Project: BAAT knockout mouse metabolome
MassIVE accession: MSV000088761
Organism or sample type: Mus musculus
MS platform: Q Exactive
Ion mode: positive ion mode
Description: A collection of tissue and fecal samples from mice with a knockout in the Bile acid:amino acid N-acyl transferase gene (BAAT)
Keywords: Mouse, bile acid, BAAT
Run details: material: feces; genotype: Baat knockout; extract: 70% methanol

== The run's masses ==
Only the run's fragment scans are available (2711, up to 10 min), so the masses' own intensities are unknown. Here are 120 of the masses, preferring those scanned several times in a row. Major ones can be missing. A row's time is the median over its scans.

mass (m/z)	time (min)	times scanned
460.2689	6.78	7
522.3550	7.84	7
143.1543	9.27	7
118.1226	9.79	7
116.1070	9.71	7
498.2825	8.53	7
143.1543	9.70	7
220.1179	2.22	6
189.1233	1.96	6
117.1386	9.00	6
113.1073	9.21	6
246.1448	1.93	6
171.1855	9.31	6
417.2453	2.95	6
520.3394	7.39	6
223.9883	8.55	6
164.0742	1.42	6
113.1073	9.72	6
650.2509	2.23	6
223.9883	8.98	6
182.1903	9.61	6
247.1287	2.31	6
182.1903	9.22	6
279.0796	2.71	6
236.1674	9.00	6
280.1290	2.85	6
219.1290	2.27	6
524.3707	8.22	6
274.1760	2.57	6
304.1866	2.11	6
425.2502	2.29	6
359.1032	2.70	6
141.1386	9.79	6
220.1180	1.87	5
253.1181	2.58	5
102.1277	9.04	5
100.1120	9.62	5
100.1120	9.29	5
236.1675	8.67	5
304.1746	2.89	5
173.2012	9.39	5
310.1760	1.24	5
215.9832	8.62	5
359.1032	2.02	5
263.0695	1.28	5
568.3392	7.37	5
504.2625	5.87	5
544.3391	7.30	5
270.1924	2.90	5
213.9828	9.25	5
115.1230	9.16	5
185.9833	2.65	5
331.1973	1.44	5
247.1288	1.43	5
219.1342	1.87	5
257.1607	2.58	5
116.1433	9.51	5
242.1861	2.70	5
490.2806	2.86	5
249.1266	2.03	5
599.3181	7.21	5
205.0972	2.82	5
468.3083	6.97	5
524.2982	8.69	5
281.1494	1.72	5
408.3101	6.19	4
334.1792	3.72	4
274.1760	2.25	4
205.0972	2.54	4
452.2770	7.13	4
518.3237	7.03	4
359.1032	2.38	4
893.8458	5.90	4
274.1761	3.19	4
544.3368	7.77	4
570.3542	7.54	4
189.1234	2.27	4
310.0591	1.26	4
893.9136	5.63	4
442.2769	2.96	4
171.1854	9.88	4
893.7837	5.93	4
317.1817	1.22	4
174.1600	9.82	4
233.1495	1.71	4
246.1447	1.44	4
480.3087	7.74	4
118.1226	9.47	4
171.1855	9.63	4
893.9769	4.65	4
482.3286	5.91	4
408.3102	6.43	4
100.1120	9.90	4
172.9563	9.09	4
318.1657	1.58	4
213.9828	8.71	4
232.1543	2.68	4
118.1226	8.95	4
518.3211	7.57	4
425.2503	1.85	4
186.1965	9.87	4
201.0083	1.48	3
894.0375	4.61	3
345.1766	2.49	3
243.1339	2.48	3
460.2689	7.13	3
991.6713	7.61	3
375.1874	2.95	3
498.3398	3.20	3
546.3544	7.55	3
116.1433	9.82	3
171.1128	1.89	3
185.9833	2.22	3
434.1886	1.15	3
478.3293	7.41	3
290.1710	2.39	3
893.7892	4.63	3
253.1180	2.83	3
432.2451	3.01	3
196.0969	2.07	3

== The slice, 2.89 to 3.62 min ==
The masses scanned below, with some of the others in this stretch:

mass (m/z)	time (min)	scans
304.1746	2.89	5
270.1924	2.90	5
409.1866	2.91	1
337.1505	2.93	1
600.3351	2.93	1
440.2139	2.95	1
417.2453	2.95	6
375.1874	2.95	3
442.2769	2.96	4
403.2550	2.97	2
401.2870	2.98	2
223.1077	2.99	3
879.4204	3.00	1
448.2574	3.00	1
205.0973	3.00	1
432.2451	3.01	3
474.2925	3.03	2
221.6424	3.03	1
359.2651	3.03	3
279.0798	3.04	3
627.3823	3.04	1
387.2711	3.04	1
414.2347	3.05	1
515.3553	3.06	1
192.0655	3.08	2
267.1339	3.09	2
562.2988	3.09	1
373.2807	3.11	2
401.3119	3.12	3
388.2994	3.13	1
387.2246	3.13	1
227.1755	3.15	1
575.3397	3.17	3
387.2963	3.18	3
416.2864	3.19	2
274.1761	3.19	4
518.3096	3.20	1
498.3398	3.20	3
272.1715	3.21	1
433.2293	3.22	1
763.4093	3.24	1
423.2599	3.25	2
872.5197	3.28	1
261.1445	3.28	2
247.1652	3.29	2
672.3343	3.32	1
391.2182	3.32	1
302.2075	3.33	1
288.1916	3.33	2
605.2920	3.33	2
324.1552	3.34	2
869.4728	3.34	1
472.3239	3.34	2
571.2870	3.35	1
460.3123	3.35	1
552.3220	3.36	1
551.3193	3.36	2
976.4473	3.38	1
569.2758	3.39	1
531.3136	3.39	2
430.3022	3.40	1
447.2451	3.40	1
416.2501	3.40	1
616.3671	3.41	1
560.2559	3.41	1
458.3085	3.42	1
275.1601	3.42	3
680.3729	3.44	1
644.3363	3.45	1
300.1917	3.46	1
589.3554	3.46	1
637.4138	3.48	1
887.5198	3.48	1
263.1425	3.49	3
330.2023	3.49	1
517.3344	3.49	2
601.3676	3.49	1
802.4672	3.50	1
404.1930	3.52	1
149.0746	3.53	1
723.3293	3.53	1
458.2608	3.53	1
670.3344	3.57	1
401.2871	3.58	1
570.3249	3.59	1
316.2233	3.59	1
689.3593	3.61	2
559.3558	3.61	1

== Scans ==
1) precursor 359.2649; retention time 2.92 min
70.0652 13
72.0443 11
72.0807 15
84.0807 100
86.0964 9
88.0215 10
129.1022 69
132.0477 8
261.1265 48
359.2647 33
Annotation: Ion C17H35N4O4+, likely [M+H]+ of C17H34N4O4; structure open.
Ranked candidates for C17H34N4O4 [M+H]+: 0.08 Lys-Val-Leu, CC(C)CC(NC(=O)C(NC(=O)C(N)CCCCN)C(C)C)C(=O)O | 0.05 Lys-Val-Ile, CCC(C)C(NC(=O)C(NC(=O)C(N)CCCCN)C(C)C)C(=O)O | 0.87 something else
Peak formulas, by exact mass: 70.0652: C4H8N+ | 72.0443: C3H6NO+ | 72.0807: C4H10N+ | 84.0807: C5H10N+ | 86.0964: C5H12N+ | 129.1022: C6H13N2O+ | 359.2647: precursor

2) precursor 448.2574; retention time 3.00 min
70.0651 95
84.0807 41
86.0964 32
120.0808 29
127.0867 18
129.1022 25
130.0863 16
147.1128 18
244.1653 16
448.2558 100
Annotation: By mass alone: 147.1128 C6H15N2O2+, 130.0863 C6H12NO2+, 129.1022 C6H13N2O+, 127.0867 C6H11N2O+, 120.0808 C8H10N+, 86.0964 C5H12N+, 84.0807 C5H10N+, 70.0651 C4H8N+. Possible markers: 120.0808 (phenylalanine immonium), 86.0964 (leucine or isoleucine immonium), 84.0807 (lysine or pipecolate immonium).

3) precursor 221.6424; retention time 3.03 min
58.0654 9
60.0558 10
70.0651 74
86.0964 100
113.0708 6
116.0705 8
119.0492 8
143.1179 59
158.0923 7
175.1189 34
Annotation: Unassigned.

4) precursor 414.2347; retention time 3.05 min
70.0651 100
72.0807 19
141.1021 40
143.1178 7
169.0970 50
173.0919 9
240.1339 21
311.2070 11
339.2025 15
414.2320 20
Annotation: Ion C18H32N5O6+, likely [M+H]+ of C18H31N5O6; structure open. Likely class: Polypeptides.
Ranked candidates for C18H31N5O6 [M+H]+: 0.17 CC(N)C(=O)N1CCCC1C(=O)NC(C)C(=O)NC(C(=O)NCC(=O)O)C(C)C (in silico) | 0.83 something else
Peak formulas, by exact mass: 70.0651: C4H8N+ | 72.0807: C4H10N+ | 141.1021: C7H13N2O+ | 143.1178: C7H15N2O+ | 169.0970: C8H13N2O2+ | 173.0919: C7H13N2O3+ | 240.1339: C11H18N3O3+ (loss of C7H14N2O3) | 311.2070: C15H27N4O3+ (loss of C3H5NO3) | 339.2025: C16H27N4O4+ (loss of C2H5NO2) | 414.2320: precursor

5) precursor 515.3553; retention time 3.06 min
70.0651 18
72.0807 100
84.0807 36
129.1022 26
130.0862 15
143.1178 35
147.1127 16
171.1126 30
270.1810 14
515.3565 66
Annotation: Ion C24H47N6O6+, likely [M+H]+ of C24H46N6O6; structure open.
Ranked candidates for C24H46N6O6 [M+H]+: 0.18 CC(N)C(=O)NC(C(=O)NC(C(=O)NC(C(=O)NC(CCCCN)C(=O)O)C(C)C)C(C)C)C(C)C (in silico) | 0.82 something else
Peak formulas, by exact mass: 70.0651: C4H8N+ | 72.0807: C4H10N+ | 84.0807: C5H10N+ | 129.1022: C6H13N2O+ | 130.0862: C6H12NO2+ | 143.1178: C7H15N2O+ | 147.1127: C6H15N2O2+ | 171.1126: C8H15N2O2+ | 270.1810: C13H24N3O3+ | 515.3565: precursor

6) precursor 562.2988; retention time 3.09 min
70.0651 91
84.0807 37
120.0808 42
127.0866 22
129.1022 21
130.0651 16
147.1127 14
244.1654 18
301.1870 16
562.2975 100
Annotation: Ion C26H40N7O7+, likely [M+H]+ of C26H39N7O7; structure open.
Ranked candidates for C26H39N7O7 [M+H]+: 0.23 NCCCCC(NC(=O)C1CCCN1C(=O)CNC(=O)C(Cc1ccccc1)NC(=O)C(N)CC(N)=O)C(=O)O (in silico) | 0.77 something else
Peak formulas, by exact mass: 70.0651: C4H8N+ | 84.0807: C5H10N+ | 120.0808: C8H10N+ | 127.0866: C6H11N2O+ | 129.1022: C6H13N2O+ | 130.0651: C9H8N+ | 147.1127: C6H15N2O2+ | 244.1654: C11H22N3O3+ | 301.1870: C13H25N4O4+ | 562.2975: precursor

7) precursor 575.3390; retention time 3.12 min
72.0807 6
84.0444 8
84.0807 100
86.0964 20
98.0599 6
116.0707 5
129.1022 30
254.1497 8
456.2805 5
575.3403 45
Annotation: Ion C25H47N6O9+, likely [M+H]+ of C25H46N6O9; structure open.
Peak formulas, by exact mass: 72.0807: C4H10N+ | 84.0444: C4H6NO+ | 84.0807: C5H10N+ | 86.0964: C5H12N+ | 98.0599: C5H8NO+ | 116.0707: C5H10NO2+ | 129.1022: C6H13N2O+ | 254.1497: C12H20N3O3+ | 456.2805: C21H38N5O6+ (loss of C4H9NO3) | 575.3403: precursor

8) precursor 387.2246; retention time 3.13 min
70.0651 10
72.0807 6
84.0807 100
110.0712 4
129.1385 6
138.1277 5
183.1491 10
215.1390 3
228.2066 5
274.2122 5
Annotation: By mass alone: 129.1385 C7H17N2+, 84.0807 C5H10N+, 72.0807 C4H10N+, 70.0651 C4H8N+. Possible markers: 84.0807 (lysine or pipecolate immonium).

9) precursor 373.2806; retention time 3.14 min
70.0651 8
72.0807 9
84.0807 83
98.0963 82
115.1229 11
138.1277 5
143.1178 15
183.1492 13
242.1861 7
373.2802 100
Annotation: Ion C18H37N4O4+, likely [M+H]+ of C18H36N4O4; structure open.
Peak formulas, by exact mass: 70.0651: C4H8N+ | 72.0807: C4H10N+ | 84.0807: C5H10N+ | 98.0963: C6H12N+ | 115.1229: C6H15N2+ | 138.1277: C9H16N+ | 143.1178: C7H15N2O+ | 183.1492: C10H19N2O+ (loss of C8H18N2O3) | 242.1861: C12H24N3O2+ (loss of C6H13NO2) | 373.2802: precursor

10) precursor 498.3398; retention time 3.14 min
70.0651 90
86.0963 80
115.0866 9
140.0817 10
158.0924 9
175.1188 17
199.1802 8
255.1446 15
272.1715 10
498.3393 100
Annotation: Ion formula C23H44N7O5+; adduct and structure open. Likely class: Polypeptides.
Peak formulas, by exact mass: 70.0651: C4H8N+ | 86.0963: C5H12N+ | 115.0866: C5H11N2O+ | 140.0817: C6H10N3O+ | 158.0924: C6H12N3O2+ | 175.1188: C6H15N4O2+ | 199.1802: C11H23N2O+ | 255.1446: C11H19N4O3+ | 272.1715: C11H22N5O3+ | 498.3393: precursor

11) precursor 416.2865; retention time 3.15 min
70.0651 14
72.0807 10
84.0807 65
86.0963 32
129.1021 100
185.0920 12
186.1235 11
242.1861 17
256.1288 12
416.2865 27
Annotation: Ion C19H38N5O5+, likely [M+H]+ of C19H37N5O5; structure open.
Peak formulas, by exact mass: 70.0651: C4H8N+ | 72.0807: C4H10N+ | 84.0807: C5H10N+ | 86.0963: C5H12N+ | 129.1021: C6H13N2O+ | 185.0920: C8H13N2O3+ | 186.1235: C8H16N3O2+ | 242.1861: C12H24N3O2+ (loss of C7H14N2O3) | 256.1288: C11H18N3O4+ (loss of C8H20N2O) | 416.2865: precursor

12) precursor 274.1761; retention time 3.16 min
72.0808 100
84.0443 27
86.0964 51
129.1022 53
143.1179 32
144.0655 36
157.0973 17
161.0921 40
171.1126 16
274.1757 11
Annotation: Ion C12H24N3O4+, likely [M+H]+ of C12H23N3O4; structure open.
Ranked candidates for C12H23N3O4 [M+H]+: 0.12 Ala-Ala-Ile, CCC(C)C(NC(=O)C(C)NC(=O)C(C)N)C(=O)O | 0.12 Gly-Val-Val, CC(C)C(NC(=O)C(NC(=O)CN)C(C)C)C(=O)O | 0.76 something else
Peak formulas, by exact mass: 72.0808: C4H10N+ | 84.0443: C4H6NO+ (loss of C8H18N2O3) | 86.0964: C5H12N+ (loss of C7H12N2O4) | 129.1022: C6H13N2O+ (loss of C6H11NO3) | 143.1179: C7H15N2O+ (loss of C5H9NO3) | 144.0655: C6H10NO3+ (loss of C6H14N2O) | 157.0973: C7H13N2O2+ (loss of C5H11NO2) | 161.0921: C6H13N2O3+ (loss of C6H11NO) | 171.1126: C8H15N2O2+ (loss of C4H9NO2) | 274.1757: precursor

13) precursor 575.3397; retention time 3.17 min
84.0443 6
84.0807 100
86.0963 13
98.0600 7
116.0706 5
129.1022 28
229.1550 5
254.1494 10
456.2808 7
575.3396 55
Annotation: Ion C25H47N6O9+, likely [M+H]+ of C25H46N6O9; structure open.
Peak formulas, by exact mass: 84.0443: C4H6NO+ | 84.0807: C5H10N+ | 86.0963: C5H12N+ | 98.0600: C5H8NO+ | 116.0706: C5H10NO2+ | 129.1022: C6H13N2O+ | 229.1550: C11H21N2O3+ | 254.1494: C12H20N3O3+ | 456.2808: C21H38N5O6+ (loss of C4H9NO3) | 575.3396: precursor

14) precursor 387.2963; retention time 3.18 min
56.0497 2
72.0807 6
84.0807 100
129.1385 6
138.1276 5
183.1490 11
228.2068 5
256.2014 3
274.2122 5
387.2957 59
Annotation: Ion C19H39N4O4+, likely [M+H]+ of C19H38N4O4; structure open. Likely class: Carboxylic acids and derivatives.
Peak formulas, by exact mass: 72.0807: C4H10N+ | 84.0807: C5H10N+ | 129.1385: C7H17N2+ | 138.1276: C9H16N+ | 183.1490: C10H19N2O+ | 228.2068: C12H26N3O+ (loss of C7H13NO3) | 274.2122: C13H28N3O3+ (loss of C6H11NO) | 387.2957: precursor

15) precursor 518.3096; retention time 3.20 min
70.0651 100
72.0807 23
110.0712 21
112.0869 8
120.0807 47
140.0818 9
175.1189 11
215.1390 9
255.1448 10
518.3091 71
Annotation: Ion formula C25H40N7O5+; adduct and structure open.
Peak formulas, by exact mass: 70.0651: C4H8N+ | 72.0807: C4H10N+ | 110.0712: C5H8N3+ | 112.0869: C5H10N3+ | 120.0807: C8H10N+ | 140.0818: C6H10N3O+ | 175.1189: C6H15N4O2+ | 215.1390: C10H19N2O3+ | 255.1448: C11H19N4O3+ | 518.3091: precursor

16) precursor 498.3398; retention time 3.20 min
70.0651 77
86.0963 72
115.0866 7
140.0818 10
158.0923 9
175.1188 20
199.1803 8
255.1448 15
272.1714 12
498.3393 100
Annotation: Ion formula C23H44N7O5+; adduct and structure open.
Peak formulas, by exact mass: 70.0651: C4H8N+ | 86.0963: C5H12N+ | 115.0866: C5H11N2O+ | 140.0818: C6H10N3O+ | 158.0923: C6H12N3O2+ | 175.1188: C6H15N4O2+ | 199.1803: C11H23N2O+ | 255.1448: C11H19N4O3+ | 272.1714: C11H22N5O3+ | 498.3393: precursor

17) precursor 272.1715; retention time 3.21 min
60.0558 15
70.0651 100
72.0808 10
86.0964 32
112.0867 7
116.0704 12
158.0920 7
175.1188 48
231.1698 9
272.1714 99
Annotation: Ion formula C11H22N5O3+; adduct and structure open. A better scan would help confirm this.
Peak formulas, by exact mass: 70.0651: C4H8N+ | 72.0808: C4H10N+ | 86.0964: C5H12N+ (loss of C6H10N4O3) | 112.0867: C5H10N3+ (loss of C6H12N2O3) | 116.0704: C5H10NO2+ (loss of C6H12N4O) | 158.0920: C6H12N3O2+ (loss of C5H10N2O) | 175.1188: C6H15N4O2+ (loss of C5H7NO) | 272.1714: precursor

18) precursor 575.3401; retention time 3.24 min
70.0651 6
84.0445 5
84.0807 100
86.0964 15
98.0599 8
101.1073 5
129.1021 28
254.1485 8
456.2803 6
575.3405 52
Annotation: Ion C25H47N6O9+, likely [M+H]+ of C25H46N6O9; structure open.
Peak formulas, by exact mass: 70.0651: C4H8N+ | 84.0445: C4H6NO+ | 84.0807: C5H10N+ | 86.0964: C5H12N+ | 98.0599: C5H8NO+ | 101.1073: C5H13N2+ | 129.1021: C6H13N2O+ | 456.2803: C21H38N5O6+ (loss of C4H9NO3) | 575.3405: precursor

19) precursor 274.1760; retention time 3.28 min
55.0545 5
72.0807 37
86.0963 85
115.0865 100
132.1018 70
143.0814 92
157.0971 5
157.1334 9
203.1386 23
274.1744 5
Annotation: Ion C12H24N3O4+, likely [M+H]+ of C12H23N3O4; structure open.
Peak formulas, by exact mass: 55.0545: C4H7+ | 72.0807: C4H10N+ | 86.0963: C5H12N+ (loss of C7H12N2O4) | 115.0865: C5H11N2O+ (loss of C7H13NO3) | 132.1018: C6H14NO2+ (loss of C6H10N2O2) | 143.0814: C6H11N2O2+ (loss of C6H13NO2) | 157.0971: C7H13N2O2+ (loss of C5H11NO2) | 157.1334: C8H17N2O+ (loss of C4H7NO3) | 203.1386: C9H19N2O3+ (loss of C3H5NO) | 274.1744: precursor

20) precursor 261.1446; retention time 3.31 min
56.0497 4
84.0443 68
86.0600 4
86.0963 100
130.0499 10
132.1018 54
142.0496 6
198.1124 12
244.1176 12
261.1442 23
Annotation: Putatively gamma-Glutamylleucine (C11H20N2O5, [M+H]+): CC(C)CC(NC(=O)CCC(N)C(=O)O)C(=O)O A positional isomer or stereoisomer could give the same spectrum.
Peak formulas, by exact mass: 56.0497: C3H6N+ | 84.0443: C4H6NO+ (loss of C7H15NO4) | 86.0600: C4H8NO+ (loss of C7H13NO4) | 86.0963: C5H12N+ (loss of C6H9NO5) | 130.0499: C5H8NO3+ (loss of C6H13NO2) | 132.1018: C6H14NO2+ (loss of C5H7NO3) | 142.0496: C6H8NO3+ (loss of C5H13NO2) | 198.1124: C10H16NO3+ (loss of CH5NO2) | 244.1176: C11H18NO5+ (loss of NH3) | 261.1442: precursor

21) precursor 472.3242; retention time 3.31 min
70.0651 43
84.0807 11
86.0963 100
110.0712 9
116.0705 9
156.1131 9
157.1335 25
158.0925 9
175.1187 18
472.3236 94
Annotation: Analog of leucylisoleucylarginine (CCC(C)C(NC(=O)C(N)CC(C)C)C(=O)NC(CCCN=C(N)N)C(=O)O); mass difference +71.0371, +C3H5NO. Ion C21H42N7O5+, neutral C21H41N7O5. Treat the relationship as a lead only.
Peak formulas, by exact mass: 70.0651: C4H8N+ | 84.0807: C5H10N+ | 86.0963: C5H12N+ | 110.0712: C5H8N3+ | 116.0705: C5H10NO2+ | 156.1131: C7H14N3O+ | 157.1335: C8H17N2O+ | 158.0925: C6H12N3O2+ | 175.1187: C6H15N4O2+ | 472.3236: precursor

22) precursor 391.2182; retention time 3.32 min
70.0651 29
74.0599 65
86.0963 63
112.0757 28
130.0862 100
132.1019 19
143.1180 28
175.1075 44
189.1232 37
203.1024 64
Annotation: Ion C16H31N4O7+, likely [M+H]+ of C16H30N4O7; structure open.
Ranked candidates for C16H30N4O7 [M+H]+: 0.05 CCC(C)C(NC(=O)CNC(=O)C(NC(=O)C(N)C(C)O)C(C)O)C(=O)O (in silico) | 0.05 CC(C)CC(NC(=O)CNC(=O)C(NC(=O)C(N)C(C)O)C(C)O)C(=O)O (in silico) | 0.90 something else
Peak formulas, by exact mass: 70.0651: C4H8N+ | 74.0599: C3H8NO+ | 86.0963: C5H12N+ | 112.0757: C6H10NO+ | 130.0862: C6H12NO2+ | 132.1019: C6H14NO2+ | 143.1180: C7H15N2O+ | 175.1075: C7H15N2O3+ | 189.1232: C8H17N2O3+ | 203.1024: C8H15N2O4+ (loss of C8H16N2O3)

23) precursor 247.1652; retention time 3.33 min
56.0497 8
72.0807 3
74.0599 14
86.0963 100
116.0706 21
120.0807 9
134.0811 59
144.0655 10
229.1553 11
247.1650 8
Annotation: Ion C11H23N2O4+, likely [M+H]+ of C11H22N2O4; structure open.
Ranked candidates for C11H22N2O4 [M+H]+: 0.10 CCC(C)C(N)C(=O)NC(C(=O)OC)C(C)O (in silico) | 0.90 something else
Peak formulas, by exact mass: 56.0497: C3H6N+ (loss of C8H17NO4) | 74.0599: C3H8NO+ (loss of C8H15NO3) | 86.0963: C5H12N+ (loss of C6H11NO4) | 116.0706: C5H10NO2+ (loss of C6H13NO2) | 120.0807: C8H10N+ | 134.0811: C5H12NO3+ (loss of C6H11NO) | 144.0655: C6H10NO3+ (loss of C5H13NO) | 229.1553: C11H21N2O3+ (loss of H2O) | 247.1650: precursor

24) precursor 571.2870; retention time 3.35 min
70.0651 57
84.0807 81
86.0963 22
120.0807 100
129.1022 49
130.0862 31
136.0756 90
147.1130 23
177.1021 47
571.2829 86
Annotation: By mass alone: 147.1130 C6H15N2O2+, 136.0756 C8H10NO+, 130.0862 C6H12NO2+, 129.1022 C6H13N2O+, 120.0807 C8H10N+, 86.0963 C5H12N+, 84.0807 C5H10N+, 70.0651 C4H8N+. Possible markers: 136.0756 (tyrosine immonium), 120.0807 (phenylalanine immonium), 86.0963 (leucine or isoleucine immonium). Tentative formulas, best first: C28H39N6O7+, score 0.12.

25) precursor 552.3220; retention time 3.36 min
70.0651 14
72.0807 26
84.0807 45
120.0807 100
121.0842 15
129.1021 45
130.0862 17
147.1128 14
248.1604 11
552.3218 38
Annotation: Ion C26H43N6O7+, likely [M+H]+ of C26H42N6O7; structure open. What was isolated is the M+1 isotope of that ion.

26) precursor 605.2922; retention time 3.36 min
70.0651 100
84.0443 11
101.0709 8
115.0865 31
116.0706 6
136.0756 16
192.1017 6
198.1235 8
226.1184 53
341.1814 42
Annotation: Ion C28H41N6O9+, likely [M+H]+ of C28H40N6O9; structure open.
Ranked candidates for C28H40N6O9 [M+H]+: 0.08 CC(O)C(N)C(=O)NC(Cc1ccc(O)cc1)C(=O)N1CCCC1C(=O)NC(CCC(N)=O)C(=O)N1CCCC1C(=O)O (in silico) | 0.04 CC(O)C(NC(=O)C(N)Cc1ccc(O)cc1)C(=O)N1CCCC1C(=O)NC(CCC(N)=O)C(=O)N1CCCC1C(=O)O (in silico) | 0.88 something else
Peak formulas, by exact mass: 70.0651: C4H8N+ | 84.0443: C4H6NO+ | 101.0709: C4H9N2O+ | 115.0865: C5H11N2O+ | 116.0706: C5H10NO2+ | 136.0756: C8H10NO+ | 192.1017: C11H14NO2+ | 198.1235: C9H16N3O2+ | 226.1184: C10H16N3O3+

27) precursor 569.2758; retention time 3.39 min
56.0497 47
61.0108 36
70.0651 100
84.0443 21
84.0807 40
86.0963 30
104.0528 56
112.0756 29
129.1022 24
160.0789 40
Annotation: By mass alone: 129.1022 C6H13N2O+, 112.0756 C6H10NO+, 86.0963 C5H12N+, 84.0807 C5H10N+, 84.0443 C4H6NO+, 70.0651 C4H8N+, 56.0497 C3H6N+. Possible markers: 86.0963 (leucine or isoleucine immonium), 84.0807 (lysine or pipecolate immonium), 84.0443 (glutamate or glutamine fragment).

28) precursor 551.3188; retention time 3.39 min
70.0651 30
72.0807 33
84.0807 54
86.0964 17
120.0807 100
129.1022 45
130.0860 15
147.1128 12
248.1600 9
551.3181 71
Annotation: Ion C26H43N6O7+, likely [M+H]+ of C26H42N6O7; structure open.
Ranked candidates for C26H42N6O7 [M+H]+: 0.20 CC(C)C(NC(=O)CN)C(=O)NC(Cc1ccccc1)C(=O)NC(C(=O)NC(CCCCN)C(=O)O)C(C)O (in silico) | 0.80 something else
Peak formulas, by exact mass: 70.0651: C4H8N+ | 72.0807: C4H10N+ | 84.0807: C5H10N+ | 86.0964: C5H12N+ | 120.0807: C8H10N+ | 129.1022: C6H13N2O+ | 130.0860: C6H12NO2+ | 147.1128: C6H15N2O2+ | 248.1600: C10H22N3O4+ | 551.3181: precursor

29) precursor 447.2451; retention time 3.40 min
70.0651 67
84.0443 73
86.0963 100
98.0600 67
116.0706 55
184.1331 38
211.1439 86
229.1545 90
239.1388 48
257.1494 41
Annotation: Best ion formula, uncertain: C19H35N4O8+.
Peak formulas, by exact mass: 70.0651: C4H8N+ | 84.0443: C4H6NO+ | 86.0963: C5H12N+ | 98.0600: C5H8NO+ | 116.0706: C5H10NO2+ | 184.1331: C10H18NO2+ | 211.1439: C11H19N2O2+ | 229.1545: C11H21N2O3+ | 239.1388: C12H19N2O3+ | 257.1494: C12H21N2O4+ (loss of C7H14N2O4)

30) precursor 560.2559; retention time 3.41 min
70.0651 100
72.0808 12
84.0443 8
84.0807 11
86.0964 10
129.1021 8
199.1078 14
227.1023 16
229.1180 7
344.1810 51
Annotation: By mass alone: 129.1021 C6H13N2O+, 86.0964 C5H12N+, 84.0807 C5H10N+, 84.0443 C4H6NO+, 72.0808 C4H10N+, 70.0651 C4H8N+. Possible markers: 70.0651 (proline immonium). Tentative formulas, best first: C23H38N5O11+, score 0.15.

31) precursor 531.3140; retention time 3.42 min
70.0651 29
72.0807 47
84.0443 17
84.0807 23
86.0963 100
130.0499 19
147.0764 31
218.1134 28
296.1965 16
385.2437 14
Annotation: Ion C23H43N6O8+, likely [M+H]+ of C23H42N6O8; structure open. Likely class: Carboxylic acids and derivatives.
Peak formulas, by exact mass: 70.0651: C4H8N+ | 72.0807: C4H10N+ | 84.0443: C4H6NO+ | 84.0807: C5H10N+ | 86.0963: C5H12N+ | 130.0499: C5H8NO3+ | 147.0764: C5H11N2O3+ | 218.1134: C8H16N3O4+ | 296.1965: C15H26N3O3+ | 385.2437: C18H33N4O5+ (loss of C5H10N2O3)

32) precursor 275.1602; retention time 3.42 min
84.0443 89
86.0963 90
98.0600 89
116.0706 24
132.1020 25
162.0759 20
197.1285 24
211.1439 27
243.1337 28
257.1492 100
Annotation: Ion C12H23N2O5+, likely [M+H]+ of C12H22N2O5; structure open. Likely class: Carboxylic acids and derivatives.
Peak formulas, by exact mass: 84.0443: C4H6NO+ (loss of C8H17NO4) | 86.0963: C5H12N+ (loss of C7H11NO5) | 98.0600: C5H8NO+ (loss of C7H15NO4) | 116.0706: C5H10NO2+ (loss of C7H13NO3) | 132.1020: C6H14NO2+ (loss of C6H9NO3) | 162.0759: C6H12NO4+ (loss of C6H11NO) | 197.1285: C10H17N2O2+ (loss of C2H6O3) | 211.1439: C11H19N2O2+ (loss of CH2O2 + H2O) | 243.1337: C11H19N2O4+ (loss of CH4O) | 257.1492: C12H21N2O4+ (loss of H2O)

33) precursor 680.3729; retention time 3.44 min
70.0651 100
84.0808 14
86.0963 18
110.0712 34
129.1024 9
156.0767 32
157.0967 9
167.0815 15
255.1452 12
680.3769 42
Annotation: Best ion formula, uncertain: C30H50N9O9+.
Peak formulas, by exact mass: 70.0651: C4H8N+ | 84.0808: C5H10N+ | 86.0963: C5H12N+ | 110.0712: C5H8N3+ | 129.1024: C6H13N2O+ | 156.0767: C6H10N3O2+ | 157.0967: C7H13N2O2+ | 167.0815: C8H11N2O2+ | 255.1452: C11H19N4O3+ | 680.3769: precursor

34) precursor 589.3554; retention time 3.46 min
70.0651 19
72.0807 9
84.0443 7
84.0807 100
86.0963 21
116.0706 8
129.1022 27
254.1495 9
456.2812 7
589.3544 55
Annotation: Best ion formula, uncertain: C26H49N6O9+.
Peak formulas, by exact mass: 70.0651: C4H8N+ | 72.0807: C4H10N+ | 84.0443: C4H6NO+ | 84.0807: C5H10N+ | 86.0963: C5H12N+ | 116.0706: C5H10NO2+ | 129.1022: C6H13N2O+ | 254.1495: C12H20N3O3+ | 456.2812: C21H38N5O6+ (loss of C5H11NO3) | 589.3544: precursor

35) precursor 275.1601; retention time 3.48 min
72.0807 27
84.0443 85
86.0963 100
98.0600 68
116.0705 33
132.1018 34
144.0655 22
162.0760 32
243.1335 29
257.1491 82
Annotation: Ion C12H23N2O5+, likely [M+H]+ of C12H22N2O5; structure open.
Peak formulas, by exact mass: 72.0807: C4H10N+ | 84.0443: C4H6NO+ (loss of C8H17NO4) | 86.0963: C5H12N+ (loss of C7H11NO5) | 98.0600: C5H8NO+ (loss of C7H15NO4) | 116.0705: C5H10NO2+ (loss of C7H13NO3) | 132.1018: C6H14NO2+ (loss of C6H9NO3) | 144.0655: C6H10NO3+ (loss of C6H13NO2) | 162.0760: C6H12NO4+ (loss of C6H11NO) | 243.1335: C11H19N2O4+ (loss of CH4O) | 257.1491: C12H21N2O4+ (loss of H2O)

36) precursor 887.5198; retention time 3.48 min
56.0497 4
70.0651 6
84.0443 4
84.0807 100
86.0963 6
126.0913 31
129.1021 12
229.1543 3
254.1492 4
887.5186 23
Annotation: By mass alone: 129.1021 C6H13N2O+, 126.0913 C7H12NO+, 86.0963 C5H12N+, 84.0807 C5H10N+, 70.0651 C4H8N+. Possible markers: 84.0807 (lysine or pipecolate immonium).

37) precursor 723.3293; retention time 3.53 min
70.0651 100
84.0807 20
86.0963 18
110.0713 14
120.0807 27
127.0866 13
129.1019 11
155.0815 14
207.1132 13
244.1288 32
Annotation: Best ion formula, uncertain: C31H47N8O12+.
Ranked candidates for C31H46N8O12 [M+H]+: 0.11 CC(NC(=O)CNC(=O)C1CCCN1C(=O)CNC(=O)C(CO)NC(=O)C(NC(=O)C(Cc1ccccc1)NC(=O)C(N)CO)C(C)O)C(=O)O (in silico) | 0.89 something else
Peak formulas, by exact mass: 70.0651: C4H8N+ | 84.0807: C5H10N+ | 86.0963: C5H12N+ | 110.0713: C5H8N3+ | 120.0807: C8H10N+ | 127.0866: C6H11N2O+ | 129.1019: C6H13N2O+ | 155.0815: C7H11N2O2+ | 207.1132: C11H15N2O2+ | 244.1288: C10H18N3O4+

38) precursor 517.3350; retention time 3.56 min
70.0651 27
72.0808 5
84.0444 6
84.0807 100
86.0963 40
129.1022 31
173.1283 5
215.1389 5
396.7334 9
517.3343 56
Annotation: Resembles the [M+H]+ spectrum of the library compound (CC(C)CC(N)C(=O)NC(CO)C(=O)NC(CCCCN)C(=O)NC(CC(C)C)C(N)=O, m/z 459.3289); the precursor differs by +C2H2O2. Formula C23H44N6O7, [M+H]+. The link is tentative.
Peak formulas, by exact mass: 84.0807: C5H10N+ | 86.0963: C5H12N+ | 129.1022: C6H13N2O+ | 173.1283: C8H17N2O2+ | 517.3343: precursor

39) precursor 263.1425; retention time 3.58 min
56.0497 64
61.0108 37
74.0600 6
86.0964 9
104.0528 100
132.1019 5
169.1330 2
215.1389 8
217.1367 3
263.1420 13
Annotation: Ion C11H23N2O3S+, likely [M+H]+ of C11H22N2O3S; structure open.
Ranked candidates for C11H22N2O3S [M+H]+: 0.42 methionylisoleucine, CCC(C)C(NC(=O)C(N)CCSC)C(=O)O | 0.17 Met-Leu, CSCCC(N)C(=O)NC(CC(C)C)C(=O)O | 0.41 something else
Peak formulas, by exact mass: 56.0497: C3H6N+ | 61.0108: C2H5S+ | 74.0600: C3H8NO+ (loss of C8H15NO2S) | 86.0964: C5H12N+ (loss of C6H11NO3S) | 104.0528: C4H10NS+ (loss of C7H13NO3) | 132.1019: C6H14NO2+ (loss of C5H9NOS) | 215.1389: C10H19N2O3+ (loss of CH4S) | 263.1420: precursor

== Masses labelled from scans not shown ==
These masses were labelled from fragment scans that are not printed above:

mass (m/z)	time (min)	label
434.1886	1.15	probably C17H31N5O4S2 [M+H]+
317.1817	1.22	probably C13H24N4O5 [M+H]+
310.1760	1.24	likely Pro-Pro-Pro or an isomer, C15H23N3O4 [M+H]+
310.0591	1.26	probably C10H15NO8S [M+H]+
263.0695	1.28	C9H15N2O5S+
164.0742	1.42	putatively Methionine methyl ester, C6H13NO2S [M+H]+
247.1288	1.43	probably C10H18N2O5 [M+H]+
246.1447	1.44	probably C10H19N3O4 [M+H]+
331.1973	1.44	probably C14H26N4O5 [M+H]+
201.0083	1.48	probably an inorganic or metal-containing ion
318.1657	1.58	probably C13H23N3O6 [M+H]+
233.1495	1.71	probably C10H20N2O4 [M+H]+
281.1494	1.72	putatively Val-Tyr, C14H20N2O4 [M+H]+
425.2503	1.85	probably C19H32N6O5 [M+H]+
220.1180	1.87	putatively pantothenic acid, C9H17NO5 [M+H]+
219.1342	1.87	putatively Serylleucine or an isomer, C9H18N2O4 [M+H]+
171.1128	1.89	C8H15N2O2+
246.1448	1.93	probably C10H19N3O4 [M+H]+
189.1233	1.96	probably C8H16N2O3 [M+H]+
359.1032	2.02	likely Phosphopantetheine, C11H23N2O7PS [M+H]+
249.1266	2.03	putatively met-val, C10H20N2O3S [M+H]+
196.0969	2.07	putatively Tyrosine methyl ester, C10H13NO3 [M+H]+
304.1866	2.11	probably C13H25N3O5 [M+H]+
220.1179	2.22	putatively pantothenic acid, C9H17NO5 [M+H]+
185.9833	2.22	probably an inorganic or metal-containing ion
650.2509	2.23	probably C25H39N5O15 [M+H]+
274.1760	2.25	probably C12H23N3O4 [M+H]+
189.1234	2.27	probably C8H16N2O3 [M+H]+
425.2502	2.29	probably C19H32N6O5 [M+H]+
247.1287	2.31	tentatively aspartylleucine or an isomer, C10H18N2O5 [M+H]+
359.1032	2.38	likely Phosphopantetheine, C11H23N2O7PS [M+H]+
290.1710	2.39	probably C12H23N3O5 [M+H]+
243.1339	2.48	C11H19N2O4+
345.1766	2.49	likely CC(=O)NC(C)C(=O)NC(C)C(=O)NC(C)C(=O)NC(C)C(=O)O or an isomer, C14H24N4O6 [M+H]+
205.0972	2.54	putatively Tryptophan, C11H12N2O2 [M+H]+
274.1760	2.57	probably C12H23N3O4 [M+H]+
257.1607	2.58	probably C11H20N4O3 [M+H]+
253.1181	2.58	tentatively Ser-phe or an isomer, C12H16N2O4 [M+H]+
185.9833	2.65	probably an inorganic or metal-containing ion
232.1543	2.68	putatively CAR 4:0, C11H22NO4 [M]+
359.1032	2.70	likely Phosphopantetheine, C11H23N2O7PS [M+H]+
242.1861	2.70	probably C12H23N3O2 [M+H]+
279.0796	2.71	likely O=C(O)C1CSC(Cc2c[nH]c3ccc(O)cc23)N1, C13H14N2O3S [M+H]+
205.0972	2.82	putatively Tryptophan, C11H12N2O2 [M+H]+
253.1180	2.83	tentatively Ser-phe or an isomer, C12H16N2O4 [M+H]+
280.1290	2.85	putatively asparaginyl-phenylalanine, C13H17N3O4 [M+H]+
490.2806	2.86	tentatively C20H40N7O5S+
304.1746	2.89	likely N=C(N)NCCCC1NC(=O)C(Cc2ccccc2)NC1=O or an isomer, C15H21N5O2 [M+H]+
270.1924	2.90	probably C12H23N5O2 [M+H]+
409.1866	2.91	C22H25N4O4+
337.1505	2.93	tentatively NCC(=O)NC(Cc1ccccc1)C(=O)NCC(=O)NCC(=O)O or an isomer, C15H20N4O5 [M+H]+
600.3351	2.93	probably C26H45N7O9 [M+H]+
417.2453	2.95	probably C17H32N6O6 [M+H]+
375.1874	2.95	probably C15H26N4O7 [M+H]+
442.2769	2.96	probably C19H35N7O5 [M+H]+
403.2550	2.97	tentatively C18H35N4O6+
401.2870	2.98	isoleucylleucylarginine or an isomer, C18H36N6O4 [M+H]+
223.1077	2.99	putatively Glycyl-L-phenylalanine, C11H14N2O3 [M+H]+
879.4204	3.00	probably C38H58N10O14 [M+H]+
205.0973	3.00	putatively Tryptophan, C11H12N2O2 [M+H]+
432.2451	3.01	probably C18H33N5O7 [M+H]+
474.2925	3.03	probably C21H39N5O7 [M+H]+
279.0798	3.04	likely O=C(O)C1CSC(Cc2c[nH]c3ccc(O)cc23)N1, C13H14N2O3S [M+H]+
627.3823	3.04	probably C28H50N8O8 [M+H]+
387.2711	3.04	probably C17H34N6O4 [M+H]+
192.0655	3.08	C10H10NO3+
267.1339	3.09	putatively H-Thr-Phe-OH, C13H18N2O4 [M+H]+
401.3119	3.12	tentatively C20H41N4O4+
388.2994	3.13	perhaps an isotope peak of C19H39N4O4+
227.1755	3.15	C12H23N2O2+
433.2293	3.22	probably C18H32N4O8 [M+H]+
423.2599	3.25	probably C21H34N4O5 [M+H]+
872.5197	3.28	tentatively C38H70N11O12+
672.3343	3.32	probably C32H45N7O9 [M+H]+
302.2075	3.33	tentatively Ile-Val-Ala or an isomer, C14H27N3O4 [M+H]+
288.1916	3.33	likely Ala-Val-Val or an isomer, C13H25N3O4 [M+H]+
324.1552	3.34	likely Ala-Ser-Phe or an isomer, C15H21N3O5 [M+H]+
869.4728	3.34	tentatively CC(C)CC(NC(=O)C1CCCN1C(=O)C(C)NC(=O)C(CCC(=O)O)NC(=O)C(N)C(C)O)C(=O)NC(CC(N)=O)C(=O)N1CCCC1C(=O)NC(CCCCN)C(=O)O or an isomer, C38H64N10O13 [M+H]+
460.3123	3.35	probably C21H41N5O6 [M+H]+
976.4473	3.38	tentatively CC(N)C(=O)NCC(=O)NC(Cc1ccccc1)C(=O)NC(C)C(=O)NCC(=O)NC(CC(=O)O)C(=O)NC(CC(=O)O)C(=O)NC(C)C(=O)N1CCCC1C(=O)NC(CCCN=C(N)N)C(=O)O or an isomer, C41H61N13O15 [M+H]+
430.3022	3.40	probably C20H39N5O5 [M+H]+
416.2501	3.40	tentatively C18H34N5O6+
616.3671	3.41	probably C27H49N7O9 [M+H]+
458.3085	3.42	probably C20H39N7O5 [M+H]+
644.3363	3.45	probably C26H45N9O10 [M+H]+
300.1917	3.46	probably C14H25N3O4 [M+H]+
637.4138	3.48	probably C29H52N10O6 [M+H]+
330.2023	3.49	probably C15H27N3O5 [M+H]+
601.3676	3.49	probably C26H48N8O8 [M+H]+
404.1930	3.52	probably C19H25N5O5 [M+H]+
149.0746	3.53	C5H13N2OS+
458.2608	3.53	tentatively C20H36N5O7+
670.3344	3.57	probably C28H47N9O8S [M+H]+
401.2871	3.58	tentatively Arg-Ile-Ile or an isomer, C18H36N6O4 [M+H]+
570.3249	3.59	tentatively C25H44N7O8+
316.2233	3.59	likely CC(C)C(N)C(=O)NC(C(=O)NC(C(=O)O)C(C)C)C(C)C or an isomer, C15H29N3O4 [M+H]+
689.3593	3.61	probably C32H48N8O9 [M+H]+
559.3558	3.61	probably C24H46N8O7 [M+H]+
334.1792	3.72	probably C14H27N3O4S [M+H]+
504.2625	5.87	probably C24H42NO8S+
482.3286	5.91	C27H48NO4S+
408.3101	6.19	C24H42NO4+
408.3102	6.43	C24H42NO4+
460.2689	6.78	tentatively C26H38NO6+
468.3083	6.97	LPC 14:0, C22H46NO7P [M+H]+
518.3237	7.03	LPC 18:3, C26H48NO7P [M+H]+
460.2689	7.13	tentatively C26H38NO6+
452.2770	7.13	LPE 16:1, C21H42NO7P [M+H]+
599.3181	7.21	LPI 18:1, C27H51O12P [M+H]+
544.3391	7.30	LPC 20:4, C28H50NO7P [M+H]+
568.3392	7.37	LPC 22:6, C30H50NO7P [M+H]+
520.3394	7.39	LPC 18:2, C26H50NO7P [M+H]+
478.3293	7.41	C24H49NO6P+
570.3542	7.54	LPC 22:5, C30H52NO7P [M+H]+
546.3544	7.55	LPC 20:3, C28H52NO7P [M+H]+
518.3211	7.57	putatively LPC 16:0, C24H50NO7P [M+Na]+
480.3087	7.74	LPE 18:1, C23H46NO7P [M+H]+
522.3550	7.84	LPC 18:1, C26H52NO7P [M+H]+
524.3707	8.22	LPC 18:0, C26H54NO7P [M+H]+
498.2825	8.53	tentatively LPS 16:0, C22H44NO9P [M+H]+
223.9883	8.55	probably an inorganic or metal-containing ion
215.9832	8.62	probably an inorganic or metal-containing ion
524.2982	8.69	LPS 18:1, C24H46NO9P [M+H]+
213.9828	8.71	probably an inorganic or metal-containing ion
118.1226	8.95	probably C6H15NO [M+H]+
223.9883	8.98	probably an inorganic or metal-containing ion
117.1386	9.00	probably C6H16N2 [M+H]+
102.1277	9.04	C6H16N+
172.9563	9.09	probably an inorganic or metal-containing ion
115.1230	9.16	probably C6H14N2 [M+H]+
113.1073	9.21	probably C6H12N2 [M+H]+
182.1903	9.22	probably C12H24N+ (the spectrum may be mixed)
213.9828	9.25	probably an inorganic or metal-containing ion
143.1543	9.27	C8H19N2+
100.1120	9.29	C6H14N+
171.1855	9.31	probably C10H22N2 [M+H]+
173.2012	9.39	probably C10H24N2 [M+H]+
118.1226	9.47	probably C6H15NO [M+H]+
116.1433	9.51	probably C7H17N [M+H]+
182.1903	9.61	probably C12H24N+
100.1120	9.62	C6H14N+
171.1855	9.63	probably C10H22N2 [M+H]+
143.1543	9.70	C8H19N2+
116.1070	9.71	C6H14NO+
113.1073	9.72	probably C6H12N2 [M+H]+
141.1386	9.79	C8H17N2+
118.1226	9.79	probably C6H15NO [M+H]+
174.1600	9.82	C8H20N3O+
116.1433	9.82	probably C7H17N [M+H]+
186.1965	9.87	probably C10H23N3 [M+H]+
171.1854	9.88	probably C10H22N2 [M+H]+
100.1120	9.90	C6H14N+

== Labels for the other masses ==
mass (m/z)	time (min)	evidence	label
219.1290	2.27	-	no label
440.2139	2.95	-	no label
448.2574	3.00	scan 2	no label
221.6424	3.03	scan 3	no label
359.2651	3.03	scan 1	probably C17H34N4O4 [M+H]+
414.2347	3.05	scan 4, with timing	probably [M+H-H2O]+ of the molecule that gives 432.2451 (C18H33N5O7)
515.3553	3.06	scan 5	probably C24H46N6O6 [M+H]+
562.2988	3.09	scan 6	probably C26H39N7O7 [M+H]+
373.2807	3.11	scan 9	probably C18H36N4O4 [M+H]+
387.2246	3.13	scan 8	no label
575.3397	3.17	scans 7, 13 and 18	probably C25H46N6O9 [M+H]+
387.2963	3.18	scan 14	probably C19H38N4O4 [M+H]+
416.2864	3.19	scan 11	probably C19H37N5O5 [M+H]+
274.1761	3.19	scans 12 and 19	probably C12H23N3O4 [M+H]+
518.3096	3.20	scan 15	C25H40N7O5+
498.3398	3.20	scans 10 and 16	C23H44N7O5+
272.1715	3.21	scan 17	probably C11H22N5O3+
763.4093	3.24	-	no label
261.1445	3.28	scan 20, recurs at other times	putatively gamma-Glutamylleucine or an isomer, C11H20N2O5 [M+H]+ (perhaps background, or a peak's tail)
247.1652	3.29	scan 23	probably C11H22N2O4 [M+H]+
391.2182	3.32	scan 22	probably C16H30N4O7 [M+H]+
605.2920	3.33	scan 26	probably C28H40N6O9 [M+H]+
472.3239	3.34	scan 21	C21H42N7O5+
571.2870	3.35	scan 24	no label
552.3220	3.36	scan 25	perhaps an isotope peak of C26H43N6O7+
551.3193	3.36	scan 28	probably C26H42N6O7 [M+H]+
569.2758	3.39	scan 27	no label
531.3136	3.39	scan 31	probably C23H42N6O8 [M+H]+
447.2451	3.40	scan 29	tentatively C19H35N4O8+
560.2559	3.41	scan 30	no label
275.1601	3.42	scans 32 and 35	probably C12H22N2O5 [M+H]+
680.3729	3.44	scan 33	tentatively C30H50N9O9+
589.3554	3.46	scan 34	tentatively C26H49N6O9+
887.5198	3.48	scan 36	no label
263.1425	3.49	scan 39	probably C11H22N2O3S [M+H]+
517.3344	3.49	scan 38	probably C23H44N6O7 [M+H]+
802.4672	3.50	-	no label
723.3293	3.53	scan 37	tentatively C31H47N8O12+
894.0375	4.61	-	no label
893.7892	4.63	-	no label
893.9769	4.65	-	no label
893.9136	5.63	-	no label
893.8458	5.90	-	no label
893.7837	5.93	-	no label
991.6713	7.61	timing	probably [2M+H]+ of the molecule that gives 518.3211 (putatively LPC 16:0)
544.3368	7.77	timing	probably [M+Na]+ of the molecule that gives 522.3550 (LPC 18:1)
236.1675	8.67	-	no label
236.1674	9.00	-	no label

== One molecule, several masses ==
- At 3.01 min, 2 masses probably come from one molecule, C18H33N5O7: 432.2451 [M+H]+ and 414.2347 [M+H-H2O]+.
- At 7.57 min, 2 masses probably come from one molecule, putatively LPC 16:0 (C24H50NO7P): 518.3211 [M+Na]+ and 991.6713 [2M+H]+.
- At 7.84 min, 2 masses probably come from one molecule, LPC 18:1 (C26H52NO7P): 522.3550 [M+H]+ and 544.3368 [M+Na]+.